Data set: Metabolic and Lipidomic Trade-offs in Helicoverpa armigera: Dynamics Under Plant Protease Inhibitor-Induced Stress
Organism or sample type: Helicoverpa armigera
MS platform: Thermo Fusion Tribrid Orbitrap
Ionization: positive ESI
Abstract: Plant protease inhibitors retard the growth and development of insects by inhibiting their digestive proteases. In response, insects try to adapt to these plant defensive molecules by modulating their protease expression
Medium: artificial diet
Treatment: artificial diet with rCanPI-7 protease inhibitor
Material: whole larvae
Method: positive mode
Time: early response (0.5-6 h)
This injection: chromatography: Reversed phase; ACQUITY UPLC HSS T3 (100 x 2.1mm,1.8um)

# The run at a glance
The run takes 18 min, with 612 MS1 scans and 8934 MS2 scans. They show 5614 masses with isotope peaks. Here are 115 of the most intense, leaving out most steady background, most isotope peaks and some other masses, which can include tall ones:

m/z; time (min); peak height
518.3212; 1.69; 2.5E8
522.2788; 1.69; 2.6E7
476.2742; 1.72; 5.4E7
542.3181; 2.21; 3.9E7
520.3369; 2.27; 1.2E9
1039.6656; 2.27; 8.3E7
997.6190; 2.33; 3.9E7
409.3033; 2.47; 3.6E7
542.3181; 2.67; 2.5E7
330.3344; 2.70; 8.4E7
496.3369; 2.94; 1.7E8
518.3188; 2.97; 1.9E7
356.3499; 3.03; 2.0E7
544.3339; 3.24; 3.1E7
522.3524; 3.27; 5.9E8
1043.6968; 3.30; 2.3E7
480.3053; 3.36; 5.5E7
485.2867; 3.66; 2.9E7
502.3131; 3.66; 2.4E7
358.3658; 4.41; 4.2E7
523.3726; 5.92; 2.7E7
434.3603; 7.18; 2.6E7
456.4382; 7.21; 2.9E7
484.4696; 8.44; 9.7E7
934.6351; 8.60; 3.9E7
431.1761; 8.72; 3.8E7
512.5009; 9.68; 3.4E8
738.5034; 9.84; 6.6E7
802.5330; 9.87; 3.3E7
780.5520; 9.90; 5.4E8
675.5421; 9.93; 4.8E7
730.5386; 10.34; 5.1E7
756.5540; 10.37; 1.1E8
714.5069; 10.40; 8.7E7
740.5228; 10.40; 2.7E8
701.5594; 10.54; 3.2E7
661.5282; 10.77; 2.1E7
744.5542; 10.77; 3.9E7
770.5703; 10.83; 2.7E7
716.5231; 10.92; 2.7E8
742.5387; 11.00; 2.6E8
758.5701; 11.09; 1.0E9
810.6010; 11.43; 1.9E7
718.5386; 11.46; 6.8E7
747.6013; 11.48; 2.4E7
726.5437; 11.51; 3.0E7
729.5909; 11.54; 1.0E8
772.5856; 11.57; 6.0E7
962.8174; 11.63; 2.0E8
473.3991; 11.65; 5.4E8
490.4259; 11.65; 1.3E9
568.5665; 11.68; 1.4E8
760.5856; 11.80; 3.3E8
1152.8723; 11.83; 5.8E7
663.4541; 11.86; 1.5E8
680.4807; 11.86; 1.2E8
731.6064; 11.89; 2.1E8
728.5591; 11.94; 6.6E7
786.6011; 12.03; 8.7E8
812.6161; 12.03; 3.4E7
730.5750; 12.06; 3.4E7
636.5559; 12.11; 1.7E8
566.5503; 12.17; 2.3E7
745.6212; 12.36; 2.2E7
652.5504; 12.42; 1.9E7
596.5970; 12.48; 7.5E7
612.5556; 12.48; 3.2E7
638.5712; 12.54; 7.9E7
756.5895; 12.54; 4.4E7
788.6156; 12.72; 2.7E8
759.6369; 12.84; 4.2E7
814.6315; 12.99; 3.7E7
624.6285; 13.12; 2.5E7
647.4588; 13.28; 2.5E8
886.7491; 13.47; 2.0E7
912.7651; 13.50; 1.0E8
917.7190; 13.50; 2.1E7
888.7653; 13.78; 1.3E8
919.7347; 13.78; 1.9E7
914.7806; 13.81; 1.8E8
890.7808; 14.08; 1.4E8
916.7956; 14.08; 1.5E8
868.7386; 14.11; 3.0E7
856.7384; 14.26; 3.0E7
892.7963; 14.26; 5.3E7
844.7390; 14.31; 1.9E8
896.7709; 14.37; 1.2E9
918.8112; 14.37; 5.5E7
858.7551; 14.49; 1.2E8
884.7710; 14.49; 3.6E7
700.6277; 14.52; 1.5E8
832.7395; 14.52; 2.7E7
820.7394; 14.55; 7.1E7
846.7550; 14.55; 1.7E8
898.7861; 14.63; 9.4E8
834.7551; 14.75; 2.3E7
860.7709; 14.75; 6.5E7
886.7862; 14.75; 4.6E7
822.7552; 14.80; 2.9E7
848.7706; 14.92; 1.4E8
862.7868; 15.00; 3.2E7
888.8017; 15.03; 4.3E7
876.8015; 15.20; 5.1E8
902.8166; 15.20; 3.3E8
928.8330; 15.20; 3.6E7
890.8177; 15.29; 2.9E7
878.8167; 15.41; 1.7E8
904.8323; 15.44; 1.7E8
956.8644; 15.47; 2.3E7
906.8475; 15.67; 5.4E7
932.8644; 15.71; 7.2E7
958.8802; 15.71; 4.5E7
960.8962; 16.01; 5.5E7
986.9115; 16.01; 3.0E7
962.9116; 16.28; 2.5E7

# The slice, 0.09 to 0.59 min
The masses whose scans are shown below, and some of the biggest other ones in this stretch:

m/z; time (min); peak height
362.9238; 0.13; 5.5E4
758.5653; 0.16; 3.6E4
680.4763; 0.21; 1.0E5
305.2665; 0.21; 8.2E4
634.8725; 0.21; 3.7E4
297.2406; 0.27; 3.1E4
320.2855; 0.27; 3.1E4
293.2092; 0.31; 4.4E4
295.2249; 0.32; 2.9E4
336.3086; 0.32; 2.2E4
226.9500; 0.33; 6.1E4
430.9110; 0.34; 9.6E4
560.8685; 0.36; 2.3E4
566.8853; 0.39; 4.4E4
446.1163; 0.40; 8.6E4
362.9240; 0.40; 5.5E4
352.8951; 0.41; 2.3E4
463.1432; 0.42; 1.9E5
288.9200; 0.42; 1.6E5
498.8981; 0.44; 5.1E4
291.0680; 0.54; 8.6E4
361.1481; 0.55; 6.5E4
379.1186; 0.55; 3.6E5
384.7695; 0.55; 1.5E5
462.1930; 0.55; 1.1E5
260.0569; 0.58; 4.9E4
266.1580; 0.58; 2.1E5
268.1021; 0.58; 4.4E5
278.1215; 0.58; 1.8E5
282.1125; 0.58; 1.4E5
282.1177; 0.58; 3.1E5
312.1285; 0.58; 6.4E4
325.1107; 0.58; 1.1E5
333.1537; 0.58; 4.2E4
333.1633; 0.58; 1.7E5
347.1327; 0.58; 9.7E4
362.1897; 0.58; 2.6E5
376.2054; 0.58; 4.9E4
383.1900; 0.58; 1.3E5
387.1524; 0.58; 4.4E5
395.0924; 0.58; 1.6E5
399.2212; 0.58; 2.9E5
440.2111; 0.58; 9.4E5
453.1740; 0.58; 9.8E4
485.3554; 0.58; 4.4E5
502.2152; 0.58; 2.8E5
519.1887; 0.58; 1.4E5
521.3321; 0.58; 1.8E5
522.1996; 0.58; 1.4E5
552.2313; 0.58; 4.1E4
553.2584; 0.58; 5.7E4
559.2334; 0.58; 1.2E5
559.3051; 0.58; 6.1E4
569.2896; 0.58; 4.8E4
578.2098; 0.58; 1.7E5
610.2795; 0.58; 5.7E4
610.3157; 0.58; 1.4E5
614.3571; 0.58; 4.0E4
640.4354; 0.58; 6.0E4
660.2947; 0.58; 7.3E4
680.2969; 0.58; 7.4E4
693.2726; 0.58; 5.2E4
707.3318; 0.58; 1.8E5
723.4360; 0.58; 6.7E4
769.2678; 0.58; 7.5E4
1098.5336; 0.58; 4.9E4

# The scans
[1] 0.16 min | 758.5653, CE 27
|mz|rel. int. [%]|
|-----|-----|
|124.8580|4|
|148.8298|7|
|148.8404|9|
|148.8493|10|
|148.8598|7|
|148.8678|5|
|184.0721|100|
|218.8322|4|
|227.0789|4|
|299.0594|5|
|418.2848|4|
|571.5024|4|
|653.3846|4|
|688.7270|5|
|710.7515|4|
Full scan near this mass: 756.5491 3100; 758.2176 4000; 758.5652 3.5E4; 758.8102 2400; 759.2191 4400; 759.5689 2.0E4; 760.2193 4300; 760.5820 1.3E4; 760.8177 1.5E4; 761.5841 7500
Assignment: Ion C42H81NO8P+, likely [M+H]+ of C42H80NO8P; structure open.
Assigned peaks: 571.5024 = C38H67O3+ | 184.0721 = C5H15NO4P+

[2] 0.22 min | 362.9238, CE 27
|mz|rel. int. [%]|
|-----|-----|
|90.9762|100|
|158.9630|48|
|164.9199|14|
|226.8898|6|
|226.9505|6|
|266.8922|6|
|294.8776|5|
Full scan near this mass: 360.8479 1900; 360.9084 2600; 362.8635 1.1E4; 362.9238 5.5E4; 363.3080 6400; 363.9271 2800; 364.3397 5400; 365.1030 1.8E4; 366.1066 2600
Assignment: Reads as salt cluster ion.

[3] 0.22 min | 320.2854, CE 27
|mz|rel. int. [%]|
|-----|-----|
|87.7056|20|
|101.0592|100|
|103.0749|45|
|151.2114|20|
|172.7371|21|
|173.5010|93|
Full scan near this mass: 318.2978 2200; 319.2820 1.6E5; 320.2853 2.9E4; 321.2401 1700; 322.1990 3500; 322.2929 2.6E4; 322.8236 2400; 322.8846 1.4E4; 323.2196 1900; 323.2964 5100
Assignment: Ion formula probably C18H39O4+. The selected precursor is its M+1 isotope peak.

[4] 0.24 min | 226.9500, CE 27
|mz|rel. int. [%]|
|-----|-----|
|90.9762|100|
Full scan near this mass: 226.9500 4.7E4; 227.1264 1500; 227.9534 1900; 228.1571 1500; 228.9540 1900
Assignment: Reads as salt cluster ion.

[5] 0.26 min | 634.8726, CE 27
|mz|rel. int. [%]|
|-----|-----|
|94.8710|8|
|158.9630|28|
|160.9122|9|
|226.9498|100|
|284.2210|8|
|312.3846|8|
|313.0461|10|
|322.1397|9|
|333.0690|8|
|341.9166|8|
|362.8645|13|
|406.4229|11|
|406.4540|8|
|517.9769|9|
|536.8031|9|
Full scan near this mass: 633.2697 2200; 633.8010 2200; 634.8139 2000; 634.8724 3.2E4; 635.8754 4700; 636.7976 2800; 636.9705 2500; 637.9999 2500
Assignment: Reads as salt cluster ion.

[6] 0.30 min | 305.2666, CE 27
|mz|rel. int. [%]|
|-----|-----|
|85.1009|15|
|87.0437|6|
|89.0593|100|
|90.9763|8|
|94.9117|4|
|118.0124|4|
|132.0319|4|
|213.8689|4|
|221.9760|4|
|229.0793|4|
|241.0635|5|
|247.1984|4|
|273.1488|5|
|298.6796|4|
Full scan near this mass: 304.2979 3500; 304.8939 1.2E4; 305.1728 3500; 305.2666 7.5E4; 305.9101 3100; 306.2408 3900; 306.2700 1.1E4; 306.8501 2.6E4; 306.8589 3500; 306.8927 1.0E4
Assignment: Ion C17H37O4+, likely [M+H]+ of C17H36O4; structure open. This scan alone may not settle the call.
Assigned peaks: 87.0437 = C4H7O2+ | 85.1009 = C6H13+
Candidates for C17H36O4 [M+H]+, with the chance of each: CCCCCCCCCCOCCOCCOCC(C)O (in silico): 0.14 | other: 0.86

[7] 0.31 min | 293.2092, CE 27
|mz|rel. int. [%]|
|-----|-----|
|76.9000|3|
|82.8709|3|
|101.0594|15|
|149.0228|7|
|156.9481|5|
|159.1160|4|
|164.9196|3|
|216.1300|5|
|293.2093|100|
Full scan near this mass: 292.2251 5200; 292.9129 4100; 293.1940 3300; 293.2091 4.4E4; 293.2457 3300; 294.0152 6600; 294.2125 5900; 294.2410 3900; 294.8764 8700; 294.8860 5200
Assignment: Ion formula probably C18H29O3+. This scan alone may not settle the call.

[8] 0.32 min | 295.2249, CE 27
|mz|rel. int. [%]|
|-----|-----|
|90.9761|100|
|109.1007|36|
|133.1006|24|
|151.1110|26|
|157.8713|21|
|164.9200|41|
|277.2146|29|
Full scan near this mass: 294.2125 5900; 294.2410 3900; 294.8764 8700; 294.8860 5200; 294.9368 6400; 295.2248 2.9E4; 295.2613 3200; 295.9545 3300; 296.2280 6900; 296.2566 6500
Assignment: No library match. No formula scored well. Fragments with one fitting formula: 133.1006 C10H13+, 109.1007 C8H13+. The spectrum may be mixed.

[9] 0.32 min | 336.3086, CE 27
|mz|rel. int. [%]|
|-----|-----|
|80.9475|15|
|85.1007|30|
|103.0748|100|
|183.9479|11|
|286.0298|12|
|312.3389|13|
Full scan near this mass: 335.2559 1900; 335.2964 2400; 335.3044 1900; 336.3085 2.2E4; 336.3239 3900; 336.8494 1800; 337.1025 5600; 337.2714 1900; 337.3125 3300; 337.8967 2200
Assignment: Ion formula probably C18H42NO4+. Another ion of the same compound would help confirm this.
Assigned peaks: 103.0748 = C5H11O2+ | 85.1007 = C6H13+

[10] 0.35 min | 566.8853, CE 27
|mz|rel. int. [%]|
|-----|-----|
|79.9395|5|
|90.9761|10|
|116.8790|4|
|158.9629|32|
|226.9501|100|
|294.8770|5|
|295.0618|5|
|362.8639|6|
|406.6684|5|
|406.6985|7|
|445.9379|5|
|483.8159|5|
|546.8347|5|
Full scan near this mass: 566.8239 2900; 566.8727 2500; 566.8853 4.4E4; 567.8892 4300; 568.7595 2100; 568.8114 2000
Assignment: Reads as salt cluster ion.

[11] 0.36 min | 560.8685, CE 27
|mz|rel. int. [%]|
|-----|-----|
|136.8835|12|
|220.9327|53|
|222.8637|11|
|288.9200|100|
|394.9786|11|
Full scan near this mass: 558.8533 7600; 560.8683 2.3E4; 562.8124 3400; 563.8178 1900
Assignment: Reads as inorganic or metal-containing ion.

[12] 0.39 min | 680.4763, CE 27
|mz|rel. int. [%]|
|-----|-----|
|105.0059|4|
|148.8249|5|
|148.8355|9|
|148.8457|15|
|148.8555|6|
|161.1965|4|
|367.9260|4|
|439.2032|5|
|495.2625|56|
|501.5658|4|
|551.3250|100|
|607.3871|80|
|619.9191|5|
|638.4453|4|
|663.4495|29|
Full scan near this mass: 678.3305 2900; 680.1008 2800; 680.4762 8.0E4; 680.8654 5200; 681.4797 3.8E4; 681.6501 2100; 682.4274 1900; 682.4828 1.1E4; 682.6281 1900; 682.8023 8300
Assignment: [M+NH4]+ of C42H63O4P; probably Tris(2,4-di-tert-butylphenyl)phosphate, CC(C)(C)c1ccc(OP(=O)(Oc2ccc(C(C)(C)C)cc2C(C)(C)C)Oc2ccc(C(C)(C)C)cc2C(C)(C)C)c(C(C)(C)C)c1 or a near isomer.
Assigned peaks: 663.4495 = C42H64O4P+ loss of NH3 | 607.3871 = C38H56O4P+ loss of C4H11N | 551.3250 = C34H48O4P+ loss of C8H19N | 495.2625 = C30H40O4P+ loss of C12H27N | 439.2032 = C26H32O4P+
Candidates for C42H63O4P [M+NH4]+, with the chance of each: Tris(2,4-di-tert-butylphenyl)phosphate, CC(C)(C)c1ccc(OP(=O)(Oc2ccc(C(C)(C)C)cc2C(C)(C)C)Oc2ccc(C(C)(C)C)cc2C(C)(C)C)c(C(C)(C)C)c1: 0.35 | tris(3,5-ditert-butylphenyl) phosphate, CC(C)(C)c1cc(OP(=O)(Oc2cc(C(C)(C)C)cc(C(C)(C)C)c2)Oc2cc(C(C)(C)C)cc(C(C)(C)C)c2)cc(C(C)(C)C)c1: 0.04 | other: 0.61

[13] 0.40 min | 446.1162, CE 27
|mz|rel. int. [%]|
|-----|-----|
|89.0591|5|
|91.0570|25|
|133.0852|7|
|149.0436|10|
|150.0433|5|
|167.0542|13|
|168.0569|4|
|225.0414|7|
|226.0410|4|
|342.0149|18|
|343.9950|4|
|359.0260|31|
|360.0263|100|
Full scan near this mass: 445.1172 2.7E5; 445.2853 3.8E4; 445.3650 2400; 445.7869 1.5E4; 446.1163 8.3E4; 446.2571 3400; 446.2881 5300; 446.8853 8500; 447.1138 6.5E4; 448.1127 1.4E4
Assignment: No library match. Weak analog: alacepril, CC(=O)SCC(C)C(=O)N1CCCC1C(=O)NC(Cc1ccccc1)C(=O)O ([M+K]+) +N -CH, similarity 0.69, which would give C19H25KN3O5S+. No formula scored well. Fragments with one fitting formula: 89.0591 C4H9O2+.

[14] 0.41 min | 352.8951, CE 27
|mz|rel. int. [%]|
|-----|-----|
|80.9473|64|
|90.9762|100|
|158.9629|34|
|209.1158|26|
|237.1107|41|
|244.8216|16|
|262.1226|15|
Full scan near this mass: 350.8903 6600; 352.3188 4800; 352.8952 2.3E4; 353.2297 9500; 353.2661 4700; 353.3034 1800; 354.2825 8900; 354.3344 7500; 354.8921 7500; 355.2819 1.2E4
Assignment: Reads as inorganic or metal-containing ion.

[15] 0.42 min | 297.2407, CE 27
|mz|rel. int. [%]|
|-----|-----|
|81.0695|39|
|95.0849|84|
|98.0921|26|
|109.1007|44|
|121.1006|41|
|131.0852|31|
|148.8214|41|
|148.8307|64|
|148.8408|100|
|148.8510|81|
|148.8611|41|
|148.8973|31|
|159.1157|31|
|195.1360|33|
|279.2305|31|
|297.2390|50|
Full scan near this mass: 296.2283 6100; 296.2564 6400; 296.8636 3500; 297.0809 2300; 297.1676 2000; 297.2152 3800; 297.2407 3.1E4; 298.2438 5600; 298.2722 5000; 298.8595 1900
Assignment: Ion formula probably C18H33O3+. This scan alone may not settle the call.

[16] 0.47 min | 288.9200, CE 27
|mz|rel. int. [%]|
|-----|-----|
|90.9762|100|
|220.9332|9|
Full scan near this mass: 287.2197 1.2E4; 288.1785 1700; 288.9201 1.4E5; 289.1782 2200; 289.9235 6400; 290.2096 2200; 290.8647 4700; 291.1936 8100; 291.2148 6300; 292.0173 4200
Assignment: Reads as inorganic or metal-containing ion.

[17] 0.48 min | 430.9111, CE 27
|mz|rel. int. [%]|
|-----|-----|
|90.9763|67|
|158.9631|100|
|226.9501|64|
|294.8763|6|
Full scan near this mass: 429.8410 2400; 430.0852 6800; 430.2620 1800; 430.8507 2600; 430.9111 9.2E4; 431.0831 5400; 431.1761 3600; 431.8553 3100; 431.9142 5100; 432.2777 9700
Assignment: Reads as salt cluster ion.

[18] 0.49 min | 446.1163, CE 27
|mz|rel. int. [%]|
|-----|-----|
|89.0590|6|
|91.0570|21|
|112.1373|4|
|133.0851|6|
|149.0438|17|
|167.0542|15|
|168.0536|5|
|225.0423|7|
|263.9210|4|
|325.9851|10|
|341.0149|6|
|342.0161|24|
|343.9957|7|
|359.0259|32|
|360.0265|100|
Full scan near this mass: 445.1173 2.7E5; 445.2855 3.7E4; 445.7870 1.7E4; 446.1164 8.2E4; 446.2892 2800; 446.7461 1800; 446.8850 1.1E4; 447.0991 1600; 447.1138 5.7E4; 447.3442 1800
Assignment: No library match. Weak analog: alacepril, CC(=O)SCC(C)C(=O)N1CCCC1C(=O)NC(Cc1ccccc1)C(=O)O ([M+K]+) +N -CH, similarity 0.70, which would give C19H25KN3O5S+. No formula scored well. Fragments with one fitting formula: 89.0590 C4H9O2+.

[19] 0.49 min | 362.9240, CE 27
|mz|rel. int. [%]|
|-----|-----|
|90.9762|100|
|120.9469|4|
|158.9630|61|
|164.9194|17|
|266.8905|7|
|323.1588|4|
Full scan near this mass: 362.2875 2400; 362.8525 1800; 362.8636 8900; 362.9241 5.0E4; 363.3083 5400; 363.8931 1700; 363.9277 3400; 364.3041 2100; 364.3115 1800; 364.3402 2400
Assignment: Reads as salt cluster ion.

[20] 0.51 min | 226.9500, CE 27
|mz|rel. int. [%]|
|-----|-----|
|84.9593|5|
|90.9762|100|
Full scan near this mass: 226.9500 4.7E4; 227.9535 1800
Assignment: Reads as salt cluster ion.

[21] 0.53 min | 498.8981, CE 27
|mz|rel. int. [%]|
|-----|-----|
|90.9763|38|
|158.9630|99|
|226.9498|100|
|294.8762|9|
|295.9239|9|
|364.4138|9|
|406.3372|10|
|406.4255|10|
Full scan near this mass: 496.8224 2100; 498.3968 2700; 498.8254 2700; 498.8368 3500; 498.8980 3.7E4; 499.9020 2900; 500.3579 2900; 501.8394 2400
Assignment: Reads as salt cluster ion.

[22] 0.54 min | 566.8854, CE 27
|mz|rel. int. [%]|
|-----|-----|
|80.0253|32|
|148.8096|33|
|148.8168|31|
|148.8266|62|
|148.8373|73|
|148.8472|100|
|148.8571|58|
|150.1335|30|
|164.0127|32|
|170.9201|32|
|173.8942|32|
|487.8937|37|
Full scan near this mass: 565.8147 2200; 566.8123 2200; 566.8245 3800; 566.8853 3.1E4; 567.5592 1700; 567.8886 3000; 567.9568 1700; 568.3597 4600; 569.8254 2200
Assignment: Reads as salt cluster ion.

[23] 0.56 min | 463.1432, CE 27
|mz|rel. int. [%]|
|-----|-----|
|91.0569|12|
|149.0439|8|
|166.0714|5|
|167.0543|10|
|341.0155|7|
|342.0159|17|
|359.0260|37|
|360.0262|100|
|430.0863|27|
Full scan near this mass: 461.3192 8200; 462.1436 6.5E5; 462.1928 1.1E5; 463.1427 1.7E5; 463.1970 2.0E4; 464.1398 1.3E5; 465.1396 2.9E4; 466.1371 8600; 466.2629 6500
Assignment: Reads as siloxane background ion. This scan alone may not settle the call.

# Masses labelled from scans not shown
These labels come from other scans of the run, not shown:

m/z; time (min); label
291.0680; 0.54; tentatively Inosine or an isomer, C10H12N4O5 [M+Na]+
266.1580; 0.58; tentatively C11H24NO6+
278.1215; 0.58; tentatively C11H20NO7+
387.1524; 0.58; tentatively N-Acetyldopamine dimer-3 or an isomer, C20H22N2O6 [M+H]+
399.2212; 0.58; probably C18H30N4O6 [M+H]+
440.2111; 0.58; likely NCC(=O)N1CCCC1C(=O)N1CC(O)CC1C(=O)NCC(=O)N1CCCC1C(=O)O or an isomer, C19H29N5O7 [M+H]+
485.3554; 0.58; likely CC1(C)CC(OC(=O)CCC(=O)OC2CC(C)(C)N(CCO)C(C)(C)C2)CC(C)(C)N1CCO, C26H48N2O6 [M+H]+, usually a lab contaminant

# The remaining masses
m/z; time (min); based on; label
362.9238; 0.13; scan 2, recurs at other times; probably a salt cluster ion (perhaps background, or a peak's tail)
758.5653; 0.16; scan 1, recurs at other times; probably C42H80NO8P [M+H]+ (perhaps background, or a peak's tail)
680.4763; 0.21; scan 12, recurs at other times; likely Tris(2,4-di-tert-butylphenyl)phosphate or an isomer, C42H63O4P [M+NH4]+, usually a lab contaminant (perhaps background, or a peak's tail)
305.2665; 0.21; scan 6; probably C17H36O4 [M+H]+
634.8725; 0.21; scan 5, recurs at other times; probably a salt cluster ion (perhaps background, or a peak's tail)
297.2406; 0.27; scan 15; tentatively C18H33O3+
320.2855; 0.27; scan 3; perhaps an isotope peak of C18H39O4+
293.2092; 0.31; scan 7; tentatively C18H29O3+
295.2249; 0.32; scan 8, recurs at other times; unassigned (perhaps background, or a peak's tail)
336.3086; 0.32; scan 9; tentatively C18H42NO4+
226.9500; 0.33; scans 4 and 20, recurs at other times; probably a salt cluster ion (perhaps background, or a peak's tail)
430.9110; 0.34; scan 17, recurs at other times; probably a salt cluster ion (perhaps background, or a peak's tail)
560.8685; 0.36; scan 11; probably an inorganic or metal-containing ion
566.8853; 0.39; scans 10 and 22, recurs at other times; probably a salt cluster ion (perhaps background, or a peak's tail)
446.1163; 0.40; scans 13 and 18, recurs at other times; unassigned (perhaps background, or a peak's tail)
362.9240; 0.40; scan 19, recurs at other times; probably a salt cluster ion (perhaps background, or a peak's tail)
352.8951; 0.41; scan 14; probably an inorganic or metal-containing ion
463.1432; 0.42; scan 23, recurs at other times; probably a siloxane background ion (perhaps background, or a peak's tail)
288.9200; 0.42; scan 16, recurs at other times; probably an inorganic or metal-containing ion (perhaps background, or a peak's tail)
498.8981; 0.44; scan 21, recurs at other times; probably a salt cluster ion (perhaps background, or a peak's tail)
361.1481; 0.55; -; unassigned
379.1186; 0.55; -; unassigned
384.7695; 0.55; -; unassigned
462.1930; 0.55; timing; probably [M+Na]+ of the molecule that gives 440.2111 (C19H29N5O7)
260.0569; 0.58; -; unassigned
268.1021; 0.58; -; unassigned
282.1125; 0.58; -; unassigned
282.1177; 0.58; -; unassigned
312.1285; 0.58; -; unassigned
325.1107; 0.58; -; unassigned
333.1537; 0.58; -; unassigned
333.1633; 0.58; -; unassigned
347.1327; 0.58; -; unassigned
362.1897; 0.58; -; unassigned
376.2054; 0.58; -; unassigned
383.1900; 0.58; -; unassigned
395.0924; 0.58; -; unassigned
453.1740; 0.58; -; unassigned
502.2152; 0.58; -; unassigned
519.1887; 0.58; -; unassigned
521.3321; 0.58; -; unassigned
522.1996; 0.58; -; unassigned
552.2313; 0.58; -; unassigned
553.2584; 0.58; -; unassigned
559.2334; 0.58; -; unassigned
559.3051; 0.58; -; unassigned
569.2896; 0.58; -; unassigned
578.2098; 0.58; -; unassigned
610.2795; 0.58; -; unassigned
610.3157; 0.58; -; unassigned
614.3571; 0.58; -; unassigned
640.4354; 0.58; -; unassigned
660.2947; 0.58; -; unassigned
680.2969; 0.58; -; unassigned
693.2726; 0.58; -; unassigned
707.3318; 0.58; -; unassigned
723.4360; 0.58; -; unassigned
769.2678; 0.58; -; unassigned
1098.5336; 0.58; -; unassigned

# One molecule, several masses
- At 0.58 min, 2 masses probably come from one molecule, likely NCC(=O)N1CCCC1C(=O)N1CC(O)CC1C(=O)NCC(=O)N1CCCC1C(=O)O or an isomer (C19H29N5O7): 440.2111 [M+H]+ and 462.1930 [M+Na]+.